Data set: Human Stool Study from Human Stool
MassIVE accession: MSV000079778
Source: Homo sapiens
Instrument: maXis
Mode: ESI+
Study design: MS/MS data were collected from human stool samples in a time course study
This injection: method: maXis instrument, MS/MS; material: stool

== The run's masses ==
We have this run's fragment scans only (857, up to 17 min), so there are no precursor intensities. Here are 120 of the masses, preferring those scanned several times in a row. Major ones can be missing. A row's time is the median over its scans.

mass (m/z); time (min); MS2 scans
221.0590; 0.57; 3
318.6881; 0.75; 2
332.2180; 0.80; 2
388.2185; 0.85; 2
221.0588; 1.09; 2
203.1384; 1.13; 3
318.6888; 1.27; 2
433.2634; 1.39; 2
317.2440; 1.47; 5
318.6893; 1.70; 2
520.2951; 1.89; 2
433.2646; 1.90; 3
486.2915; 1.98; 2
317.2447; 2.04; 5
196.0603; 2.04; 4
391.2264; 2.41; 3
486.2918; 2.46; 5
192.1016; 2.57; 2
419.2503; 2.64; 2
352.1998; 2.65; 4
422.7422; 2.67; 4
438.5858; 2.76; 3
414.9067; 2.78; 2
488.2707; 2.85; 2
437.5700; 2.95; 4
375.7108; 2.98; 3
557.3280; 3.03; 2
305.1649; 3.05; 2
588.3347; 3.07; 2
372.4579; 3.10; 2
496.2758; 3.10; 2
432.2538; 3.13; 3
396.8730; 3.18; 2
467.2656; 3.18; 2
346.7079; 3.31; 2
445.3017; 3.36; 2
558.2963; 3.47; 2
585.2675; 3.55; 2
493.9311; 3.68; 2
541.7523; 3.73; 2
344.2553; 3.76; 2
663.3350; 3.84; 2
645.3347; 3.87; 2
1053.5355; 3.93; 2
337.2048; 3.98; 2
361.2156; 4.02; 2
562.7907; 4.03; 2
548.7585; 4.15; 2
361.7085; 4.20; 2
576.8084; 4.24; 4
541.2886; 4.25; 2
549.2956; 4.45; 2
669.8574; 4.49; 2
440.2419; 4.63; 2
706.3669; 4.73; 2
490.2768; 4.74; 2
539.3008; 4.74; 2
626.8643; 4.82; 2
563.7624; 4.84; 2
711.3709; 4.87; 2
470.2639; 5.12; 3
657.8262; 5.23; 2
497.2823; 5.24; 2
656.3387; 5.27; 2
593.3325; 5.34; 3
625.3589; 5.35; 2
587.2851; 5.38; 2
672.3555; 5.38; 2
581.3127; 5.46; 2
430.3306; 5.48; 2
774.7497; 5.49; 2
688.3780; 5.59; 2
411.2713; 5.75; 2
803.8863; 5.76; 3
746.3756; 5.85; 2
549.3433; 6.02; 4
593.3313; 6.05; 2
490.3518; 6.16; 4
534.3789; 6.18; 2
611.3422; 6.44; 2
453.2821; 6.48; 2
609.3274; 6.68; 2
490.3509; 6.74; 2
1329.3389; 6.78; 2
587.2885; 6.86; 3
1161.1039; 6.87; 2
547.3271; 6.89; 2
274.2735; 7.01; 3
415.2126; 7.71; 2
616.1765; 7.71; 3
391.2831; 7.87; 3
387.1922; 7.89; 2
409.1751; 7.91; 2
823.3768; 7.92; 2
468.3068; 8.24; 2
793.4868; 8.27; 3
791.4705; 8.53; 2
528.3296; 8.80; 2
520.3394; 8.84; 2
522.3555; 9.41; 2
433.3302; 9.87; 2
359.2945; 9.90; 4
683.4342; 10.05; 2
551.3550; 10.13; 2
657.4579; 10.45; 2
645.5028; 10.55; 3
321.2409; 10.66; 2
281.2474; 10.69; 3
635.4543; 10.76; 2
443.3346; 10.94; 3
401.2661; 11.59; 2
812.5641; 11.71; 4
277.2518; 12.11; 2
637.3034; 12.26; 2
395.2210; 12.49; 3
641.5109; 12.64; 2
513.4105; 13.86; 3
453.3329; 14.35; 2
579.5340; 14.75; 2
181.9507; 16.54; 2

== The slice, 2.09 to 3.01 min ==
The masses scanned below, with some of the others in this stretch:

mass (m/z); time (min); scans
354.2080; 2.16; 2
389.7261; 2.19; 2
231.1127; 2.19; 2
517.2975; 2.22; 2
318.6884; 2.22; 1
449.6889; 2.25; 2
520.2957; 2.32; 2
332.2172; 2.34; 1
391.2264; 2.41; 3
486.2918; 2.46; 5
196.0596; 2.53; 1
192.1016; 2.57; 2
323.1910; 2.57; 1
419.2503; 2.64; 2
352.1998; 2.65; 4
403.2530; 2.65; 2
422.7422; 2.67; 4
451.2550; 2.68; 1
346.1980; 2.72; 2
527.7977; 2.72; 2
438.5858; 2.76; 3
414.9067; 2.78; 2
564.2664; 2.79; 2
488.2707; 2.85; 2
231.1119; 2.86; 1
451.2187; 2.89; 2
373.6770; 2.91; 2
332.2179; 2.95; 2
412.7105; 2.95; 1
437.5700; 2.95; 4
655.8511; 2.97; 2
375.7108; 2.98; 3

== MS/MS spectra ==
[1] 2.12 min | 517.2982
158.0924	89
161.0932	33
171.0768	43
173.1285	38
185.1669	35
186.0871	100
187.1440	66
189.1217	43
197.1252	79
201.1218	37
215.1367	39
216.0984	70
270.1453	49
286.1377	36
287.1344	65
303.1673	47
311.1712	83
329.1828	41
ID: Ion formula probably C22H41N6O8+.
Peak assignments: 158.0924 = C6H12N3O2+ | 161.0932 = C6H13N2O3+ | 171.0768 = C7H11N2O3+ | 173.1285 = C8H17N2O2+ | 185.1669 = C10H21N2O+ | 186.0871 = C7H12N3O3+ | 187.1440 = C9H19N2O2+ | 197.1252 = C5H17N4O4+ | 216.0984 = C8H14N3O4+ | 270.1453 = C12H20N3O4+ | 303.1673 = C12H23N4O5+

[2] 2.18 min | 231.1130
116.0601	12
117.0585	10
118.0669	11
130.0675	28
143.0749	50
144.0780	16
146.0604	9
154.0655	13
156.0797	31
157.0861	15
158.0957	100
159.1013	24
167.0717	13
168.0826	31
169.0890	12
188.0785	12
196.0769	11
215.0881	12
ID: Formula C13H14N2O2, ion [M+H]+. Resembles Tetrahydroharman-3-carboxylic acid (c12[nH]c3ccccc3c1CC(C(=O)O)NC2C) but not peak for peak; possibly an isomer.
Peak assignments: 118.0669 = C8H8N+ | 146.0604 = C9H8NO+ (loss of C4H7NO) | 154.0655 = C11H8N+ (loss of C2H7NO2) | 156.0797 = C11H10N+ (loss of C2H5NO2) | 158.0957 = C11H12N+ (loss of C2H3NO2) | 168.0826 = C12H10N+ (loss of CH5NO2)

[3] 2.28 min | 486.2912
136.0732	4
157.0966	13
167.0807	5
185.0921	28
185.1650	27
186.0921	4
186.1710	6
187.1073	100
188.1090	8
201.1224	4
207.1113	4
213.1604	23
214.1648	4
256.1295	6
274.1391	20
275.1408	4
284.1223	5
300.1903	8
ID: Ion C22H40N5O7+, likely [M+H]+ of C22H39N5O7; structure open.
Peak assignments: 157.0966 = C7H13N2O2+ | 167.0807 = C8H11N2O2+ | 185.0921 = C8H13N2O3+ | 185.1650 = C10H21N2O+ | 187.1073 = C8H15N2O3+ | 201.1224 = C9H17N2O3+ | 213.1604 = C11H21N2O2+ | 256.1295 = C11H18N3O4+

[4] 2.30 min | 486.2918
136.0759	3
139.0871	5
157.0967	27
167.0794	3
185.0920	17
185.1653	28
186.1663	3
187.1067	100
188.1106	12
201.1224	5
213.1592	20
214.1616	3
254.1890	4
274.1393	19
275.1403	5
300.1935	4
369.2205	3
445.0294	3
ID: Ion C22H40N5O7+, likely [M+H]+ of C22H39N5O7; structure open. Likely class: Polypeptides.
Peak assignments: 139.0871 = C7H11N2O+ | 157.0967 = C7H13N2O2+ | 185.0920 = C8H13N2O3+ | 185.1653 = C10H21N2O+ | 187.1067 = C8H15N2O3+ | 201.1224 = C9H17N2O3+ | 213.1592 = C11H21N2O2+ | 274.1393 = C11H20N3O5+

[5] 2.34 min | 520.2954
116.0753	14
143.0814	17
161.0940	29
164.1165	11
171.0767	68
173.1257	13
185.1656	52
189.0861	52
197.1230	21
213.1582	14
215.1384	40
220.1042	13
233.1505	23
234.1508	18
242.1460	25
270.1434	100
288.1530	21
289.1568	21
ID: Ion C22H42N5O9+, likely [M+H]+ of C22H41N5O9; structure open.
Candidates for C22H41N5O9 [M+H]+, with the chance of each: 0.17 Seryl-Threonyl-Valyl-Leucyl-Threonine, CC(C)CC(NC(=O)C(NC(=O)C(NC(=O)C(N)CO)C(C)O)C(C)C)C(=O)NC(C(=O)O)C(C)O | 0.83 none of these
Peak assignments: 143.0814 = C6H11N2O2+ | 161.0940 = C6H13N2O3+ | 164.1165 = C9H14N3+ | 171.0767 = C7H11N2O3+ | 185.1656 = C10H21N2O+ | 189.0861 = C7H13N2O4+ | 197.1230 = C5H17N4O4+ | 215.1384 = C10H19N2O3+ | 220.1042 = C6H14N5O4+ | 233.1505 = C10H21N2O4+ | 234.1508 = C14H20NO2+ | 242.1460 = C6H20N5O5+

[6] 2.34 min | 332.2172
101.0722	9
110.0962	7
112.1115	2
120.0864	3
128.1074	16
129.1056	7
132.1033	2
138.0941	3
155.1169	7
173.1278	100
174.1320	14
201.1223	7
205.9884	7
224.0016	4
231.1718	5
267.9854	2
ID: Ion C15H30N3O5+, likely [M+H]+ of C15H29N3O5; structure open. Likely class: Carboxylic acids and derivatives.
Peak assignments: 101.0722 = C4H9N2O+ | 110.0962 = C7H12N+ | 128.1074 = C7H14NO+ | 155.1169 = C8H15N2O+ | 173.1278 = C8H17N2O2+ | 201.1223 = C9H17N2O3+ | 231.1718 = C11H23N2O3+

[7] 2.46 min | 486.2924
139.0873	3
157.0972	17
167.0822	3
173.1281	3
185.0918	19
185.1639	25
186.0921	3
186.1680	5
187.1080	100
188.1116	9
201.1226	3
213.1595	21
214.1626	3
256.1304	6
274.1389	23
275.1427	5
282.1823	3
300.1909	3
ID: Ion C22H40N5O7+, likely [M+H]+ of C22H39N5O7; structure open. Likely class: Polypeptides.
Peak assignments: 157.0972 = C7H13N2O2+ | 185.0918 = C8H13N2O3+ | 185.1639 = C10H21N2O+ | 187.1080 = C8H15N2O3+ | 213.1595 = C11H21N2O2+

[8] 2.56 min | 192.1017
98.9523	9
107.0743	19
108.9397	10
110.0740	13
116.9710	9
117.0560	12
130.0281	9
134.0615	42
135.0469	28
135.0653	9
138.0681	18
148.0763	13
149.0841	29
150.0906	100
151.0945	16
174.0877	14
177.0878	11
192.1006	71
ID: Ion formula probably C11H14NO2+.
Peak assignments: 134.0615 = C8H8NO+ (loss of C3H6O) | 148.0763 = C9H10NO+ (loss of C2H4O) | 150.0906 = C9H12NO+ (loss of C2H2O) | 192.1006 = precursor

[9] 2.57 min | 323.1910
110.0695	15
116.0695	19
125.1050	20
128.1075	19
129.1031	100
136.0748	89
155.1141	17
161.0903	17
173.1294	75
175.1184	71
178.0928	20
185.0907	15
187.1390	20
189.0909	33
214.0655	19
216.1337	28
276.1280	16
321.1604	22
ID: Low-mass fragments fit 161.0903 C6H13N2O3+, 116.0695 C5H10NO2+.

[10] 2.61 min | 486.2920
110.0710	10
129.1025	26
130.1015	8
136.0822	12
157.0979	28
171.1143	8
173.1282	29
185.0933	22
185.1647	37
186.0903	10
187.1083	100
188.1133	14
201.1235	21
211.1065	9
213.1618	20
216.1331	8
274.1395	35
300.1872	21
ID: Ion C22H40N5O7+, likely [M+H]+ of C22H39N5O7; structure open. A better scan would help confirm this.
Peak assignments: 110.0710 = C5H8N3+ | 157.0979 = C7H13N2O2+ | 171.1143 = C8H15N2O2+ | 173.1282 = C8H17N2O2+ | 185.0933 = C8H13N2O3+ | 185.1647 = C10H21N2O+ | 186.0903 = C12H12NO+ | 187.1083 = C8H15N2O3+ | 201.1235 = C9H17N2O3+ | 216.1331 = C9H18N3O3+ | 274.1395 = C11H20N3O5+ | 300.1872 = C9H26N5O6+

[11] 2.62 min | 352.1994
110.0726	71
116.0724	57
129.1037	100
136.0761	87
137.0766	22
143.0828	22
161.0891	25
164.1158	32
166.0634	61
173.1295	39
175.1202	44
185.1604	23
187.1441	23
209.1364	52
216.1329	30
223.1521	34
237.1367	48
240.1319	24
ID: Low-mass fragments fit 116.0724 C5H10NO2+.

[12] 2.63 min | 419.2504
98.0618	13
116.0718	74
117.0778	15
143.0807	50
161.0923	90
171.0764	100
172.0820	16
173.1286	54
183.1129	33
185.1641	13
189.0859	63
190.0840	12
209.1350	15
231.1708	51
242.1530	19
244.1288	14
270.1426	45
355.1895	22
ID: [M+H]+ of C18H34N4O7; a weak lead is CC(C)CC(NC(=O)C(NC(=O)C(NC(=O)C(N)CO)C(C)O)C(C)C)C(=O)O or something close to it.
Candidates for C18H34N4O7 [M+H]+, with the chance of each: 0.21 CC(C)CC(NC(=O)C(NC(=O)C(NC(=O)C(N)CO)C(C)O)C(C)C)C(=O)O | 0.04 CCC(C)C(NC(=O)C(NC(=O)C(NC(=O)C(N)CO)C(C)O)C(C)C)C(=O)O (in silico) | 0.75 none of these
Peak assignments: 98.0618 = C5H8NO+ | 116.0718 = C5H10NO2+ | 143.0807 = C6H11N2O2+ | 161.0923 = C6H13N2O3+ | 171.0764 = C7H11N2O3+ | 173.1286 = C8H17N2O2+ | 183.1129 = C9H15N2O2+ | 185.1641 = C10H21N2O+ | 189.0859 = C7H13N2O4+ | 209.1350 = C16H17+ | 231.1708 = C11H23N2O3+ | 244.1288 = C10H18N3O4+ | 355.1895 = C17H27N2O6+

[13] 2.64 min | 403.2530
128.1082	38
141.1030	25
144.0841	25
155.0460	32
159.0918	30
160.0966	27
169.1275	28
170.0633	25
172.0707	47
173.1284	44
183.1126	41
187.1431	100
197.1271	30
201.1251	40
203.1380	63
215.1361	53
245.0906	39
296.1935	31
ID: No annotation.

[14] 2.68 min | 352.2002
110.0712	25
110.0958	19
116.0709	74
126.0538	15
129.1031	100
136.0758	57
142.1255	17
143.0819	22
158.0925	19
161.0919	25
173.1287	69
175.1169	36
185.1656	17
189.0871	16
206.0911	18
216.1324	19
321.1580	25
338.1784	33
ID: Precursor loses CH5N to 321.1580. Low-mass fragments fit 116.0709 C5H10NO2+.

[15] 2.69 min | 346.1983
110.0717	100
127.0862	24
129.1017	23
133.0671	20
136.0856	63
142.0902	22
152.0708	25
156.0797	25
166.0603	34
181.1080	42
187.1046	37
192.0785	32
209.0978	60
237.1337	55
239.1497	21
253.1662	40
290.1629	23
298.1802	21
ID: Not annotated.

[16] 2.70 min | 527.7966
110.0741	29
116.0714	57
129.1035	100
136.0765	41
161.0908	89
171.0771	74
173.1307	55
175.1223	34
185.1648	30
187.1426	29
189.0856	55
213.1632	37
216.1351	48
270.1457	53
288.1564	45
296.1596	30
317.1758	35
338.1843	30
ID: Low-mass fragments fit 161.0908 C6H13N2O3+, 116.0714 C5H10NO2+.

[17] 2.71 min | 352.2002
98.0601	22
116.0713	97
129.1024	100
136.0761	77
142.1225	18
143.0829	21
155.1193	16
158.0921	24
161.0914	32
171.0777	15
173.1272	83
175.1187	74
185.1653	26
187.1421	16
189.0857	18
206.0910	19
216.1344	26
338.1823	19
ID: Low-mass fragments fit 116.0713 C5H10NO2+.

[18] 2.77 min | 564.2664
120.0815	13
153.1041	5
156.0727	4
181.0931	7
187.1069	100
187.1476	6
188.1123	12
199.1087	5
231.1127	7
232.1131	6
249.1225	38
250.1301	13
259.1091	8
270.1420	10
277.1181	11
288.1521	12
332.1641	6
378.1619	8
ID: Ion C26H38N5O9+, likely [M+H]+ of C26H37N5O9; structure open. Likely class: Polypeptides.
Candidates for C26H37N5O9 [M+H]+, with the chance of each: 0.20 CC(NC(=O)C1CCCN1C(=O)C(NC(=O)C(Cc1ccccc1)NC(=O)C(N)CCC(=O)O)C(C)O)C(=O)O (in silico) | 0.80 none of these
Peak assignments: 120.0815 = C8H10N+ | 153.1041 = C8H13N2O+ | 181.0931 = C4H13N4O4+ | 187.1069 = C8H15N2O3+ | 187.1476 = C14H19+ | 199.1087 = C9H15N2O3+ | 231.1127 = C13H15N2O2+ | 232.1131 = C17H14N+ | 277.1181 = C14H17N2O4+

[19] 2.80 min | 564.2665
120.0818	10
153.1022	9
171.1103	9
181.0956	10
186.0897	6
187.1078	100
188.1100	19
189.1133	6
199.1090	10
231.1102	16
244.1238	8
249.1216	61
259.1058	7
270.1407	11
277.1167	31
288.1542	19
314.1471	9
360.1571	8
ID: Ion C26H38N5O9+, likely [M+H]+ of C26H37N5O9; structure open.
Candidates for C26H37N5O9 [M+H]+, with the chance of each: 0.20 CC(NC(=O)C1CCCN1C(=O)C(NC(=O)C(Cc1ccccc1)NC(=O)C(N)CCC(=O)O)C(C)O)C(=O)O (in silico) | 0.80 none of these
Peak assignments: 120.0818 = C8H10N+ | 153.1022 = C8H13N2O+ | 187.1078 = C8H15N2O3+ | 199.1090 = C9H15N2O3+ | 231.1102 = C8H15N4O4+ | 244.1238 = C5H18N5O6+ | 270.1407 = C7H20N5O6+

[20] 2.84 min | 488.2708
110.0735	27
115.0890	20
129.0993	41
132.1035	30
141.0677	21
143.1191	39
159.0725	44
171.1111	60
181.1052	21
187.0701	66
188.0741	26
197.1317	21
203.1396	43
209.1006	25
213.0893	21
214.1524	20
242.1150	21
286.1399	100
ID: Ion C21H38N5O8+, likely [M+H]+ of C21H37N5O8; structure open. A better scan would help confirm this.
Peak assignments: 132.1035 = C6H14NO2+ | 141.0677 = C6H9N2O2+ | 143.1191 = C7H15N2O+ | 197.1317 = C15H17+ | 203.1396 = C9H19N2O3+ | 286.1399 = C12H20N3O5+

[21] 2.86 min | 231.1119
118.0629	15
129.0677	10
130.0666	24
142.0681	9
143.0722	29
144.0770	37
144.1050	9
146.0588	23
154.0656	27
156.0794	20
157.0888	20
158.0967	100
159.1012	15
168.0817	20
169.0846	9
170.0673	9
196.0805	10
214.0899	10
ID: The ion is C13H15N2O2+.
Candidates for C13H14N2O2 [M+H]+, with the chance of each: 0.34 Tetrahydroharman-3-carboxylic acid, CC1NC(C(=O)O)Cc2c1[nH]c1ccccc21 | 0.04 CC1(C(=O)O)NCCc2c1[nH]c1ccccc21 | 0.62 none of these
Peak assignments: 129.0677 = C5H9N2O2+ | 130.0666 = C9H8N+ | 146.0588 = C9H8NO+ (loss of C4H7NO) | 154.0656 = C11H8N+ (loss of C2H7NO2) | 156.0794 = C11H10N+ (loss of C2H5NO2) | 158.0967 = C11H12N+ (loss of C2H3NO2) | 168.0817 = C12H10N+ (loss of CH5NO2)

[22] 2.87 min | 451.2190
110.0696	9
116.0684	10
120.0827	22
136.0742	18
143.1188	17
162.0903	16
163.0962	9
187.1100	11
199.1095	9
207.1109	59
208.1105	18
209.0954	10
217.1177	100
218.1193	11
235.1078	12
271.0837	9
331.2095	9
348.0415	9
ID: Ion C21H31N4O7+, likely [M+H]+ of C21H30N4O7; structure open. A better scan would help confirm this.
Candidates for C21H30N4O7 [M+H]+, with the chance of each: 0.17 CC(O)C(NC(=O)C1CCCN1C(=O)C(Cc1ccccc1)NC(=O)C(N)CO)C(=O)O (in silico) | 0.83 none of these
Peak assignments: 110.0696 = C5H8N3+ | 120.0827 = C8H10N+ | 143.1188 = C7H15N2O+ | 199.1095 = C9H15N2O3+ | 209.0954 = C15H13O+ | 217.1177 = C9H17N2O4+ | 235.1078 = C12H15N2O3+

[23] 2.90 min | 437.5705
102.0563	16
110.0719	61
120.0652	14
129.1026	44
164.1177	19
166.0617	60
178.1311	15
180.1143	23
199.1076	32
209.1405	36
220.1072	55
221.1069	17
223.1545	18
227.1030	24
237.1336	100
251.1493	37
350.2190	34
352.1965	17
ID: Low-mass fragments fit 120.0652 C4H10NO3+, 102.0563 C4H8NO2+.

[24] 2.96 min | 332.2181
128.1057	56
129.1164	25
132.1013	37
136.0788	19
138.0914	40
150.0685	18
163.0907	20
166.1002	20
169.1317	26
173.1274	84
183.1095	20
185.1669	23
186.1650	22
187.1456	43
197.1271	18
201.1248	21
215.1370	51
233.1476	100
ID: Tentative formulas, best first: C15H30N3O5+, score 0.19.

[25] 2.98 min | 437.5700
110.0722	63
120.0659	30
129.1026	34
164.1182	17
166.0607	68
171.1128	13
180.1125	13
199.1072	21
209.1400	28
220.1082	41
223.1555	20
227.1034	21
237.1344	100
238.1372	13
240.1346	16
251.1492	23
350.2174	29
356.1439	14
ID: Not annotated.

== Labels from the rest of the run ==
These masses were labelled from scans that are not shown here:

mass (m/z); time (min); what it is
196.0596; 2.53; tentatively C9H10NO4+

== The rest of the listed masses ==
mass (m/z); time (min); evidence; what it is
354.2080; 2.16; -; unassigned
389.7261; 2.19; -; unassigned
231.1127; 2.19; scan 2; tentatively Tetrahydroharman-3-carboxylic acid or an isomer, C13H14N2O2 [M+H]+
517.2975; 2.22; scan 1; tentatively C22H41N6O8+
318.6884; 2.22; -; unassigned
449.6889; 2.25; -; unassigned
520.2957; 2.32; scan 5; probably C22H41N5O9 [M+H]+
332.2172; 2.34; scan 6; probably C15H29N3O5 [M+H]+
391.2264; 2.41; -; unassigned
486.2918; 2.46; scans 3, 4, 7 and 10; probably C22H39N5O7 [M+H]+
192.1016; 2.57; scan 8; tentatively C11H14NO2+
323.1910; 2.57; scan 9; unassigned
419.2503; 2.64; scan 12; tentatively CC(C)CC(NC(=O)C(NC(=O)C(NC(=O)C(N)CO)C(C)O)C(C)C)C(=O)O or an isomer, C18H34N4O7 [M+H]+
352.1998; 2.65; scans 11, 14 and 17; unassigned
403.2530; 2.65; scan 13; unassigned
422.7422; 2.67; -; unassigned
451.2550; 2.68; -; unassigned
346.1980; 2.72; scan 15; unassigned
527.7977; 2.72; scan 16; unassigned
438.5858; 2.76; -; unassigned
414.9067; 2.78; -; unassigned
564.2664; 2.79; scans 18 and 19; probably C26H37N5O9 [M+H]+
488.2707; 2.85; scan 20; probably C21H37N5O8 [M+H]+
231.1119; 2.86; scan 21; C13H15N2O2+
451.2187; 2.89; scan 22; probably C21H30N4O7 [M+H]+
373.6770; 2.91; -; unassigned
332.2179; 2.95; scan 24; unassigned
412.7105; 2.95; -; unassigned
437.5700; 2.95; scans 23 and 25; unassigned
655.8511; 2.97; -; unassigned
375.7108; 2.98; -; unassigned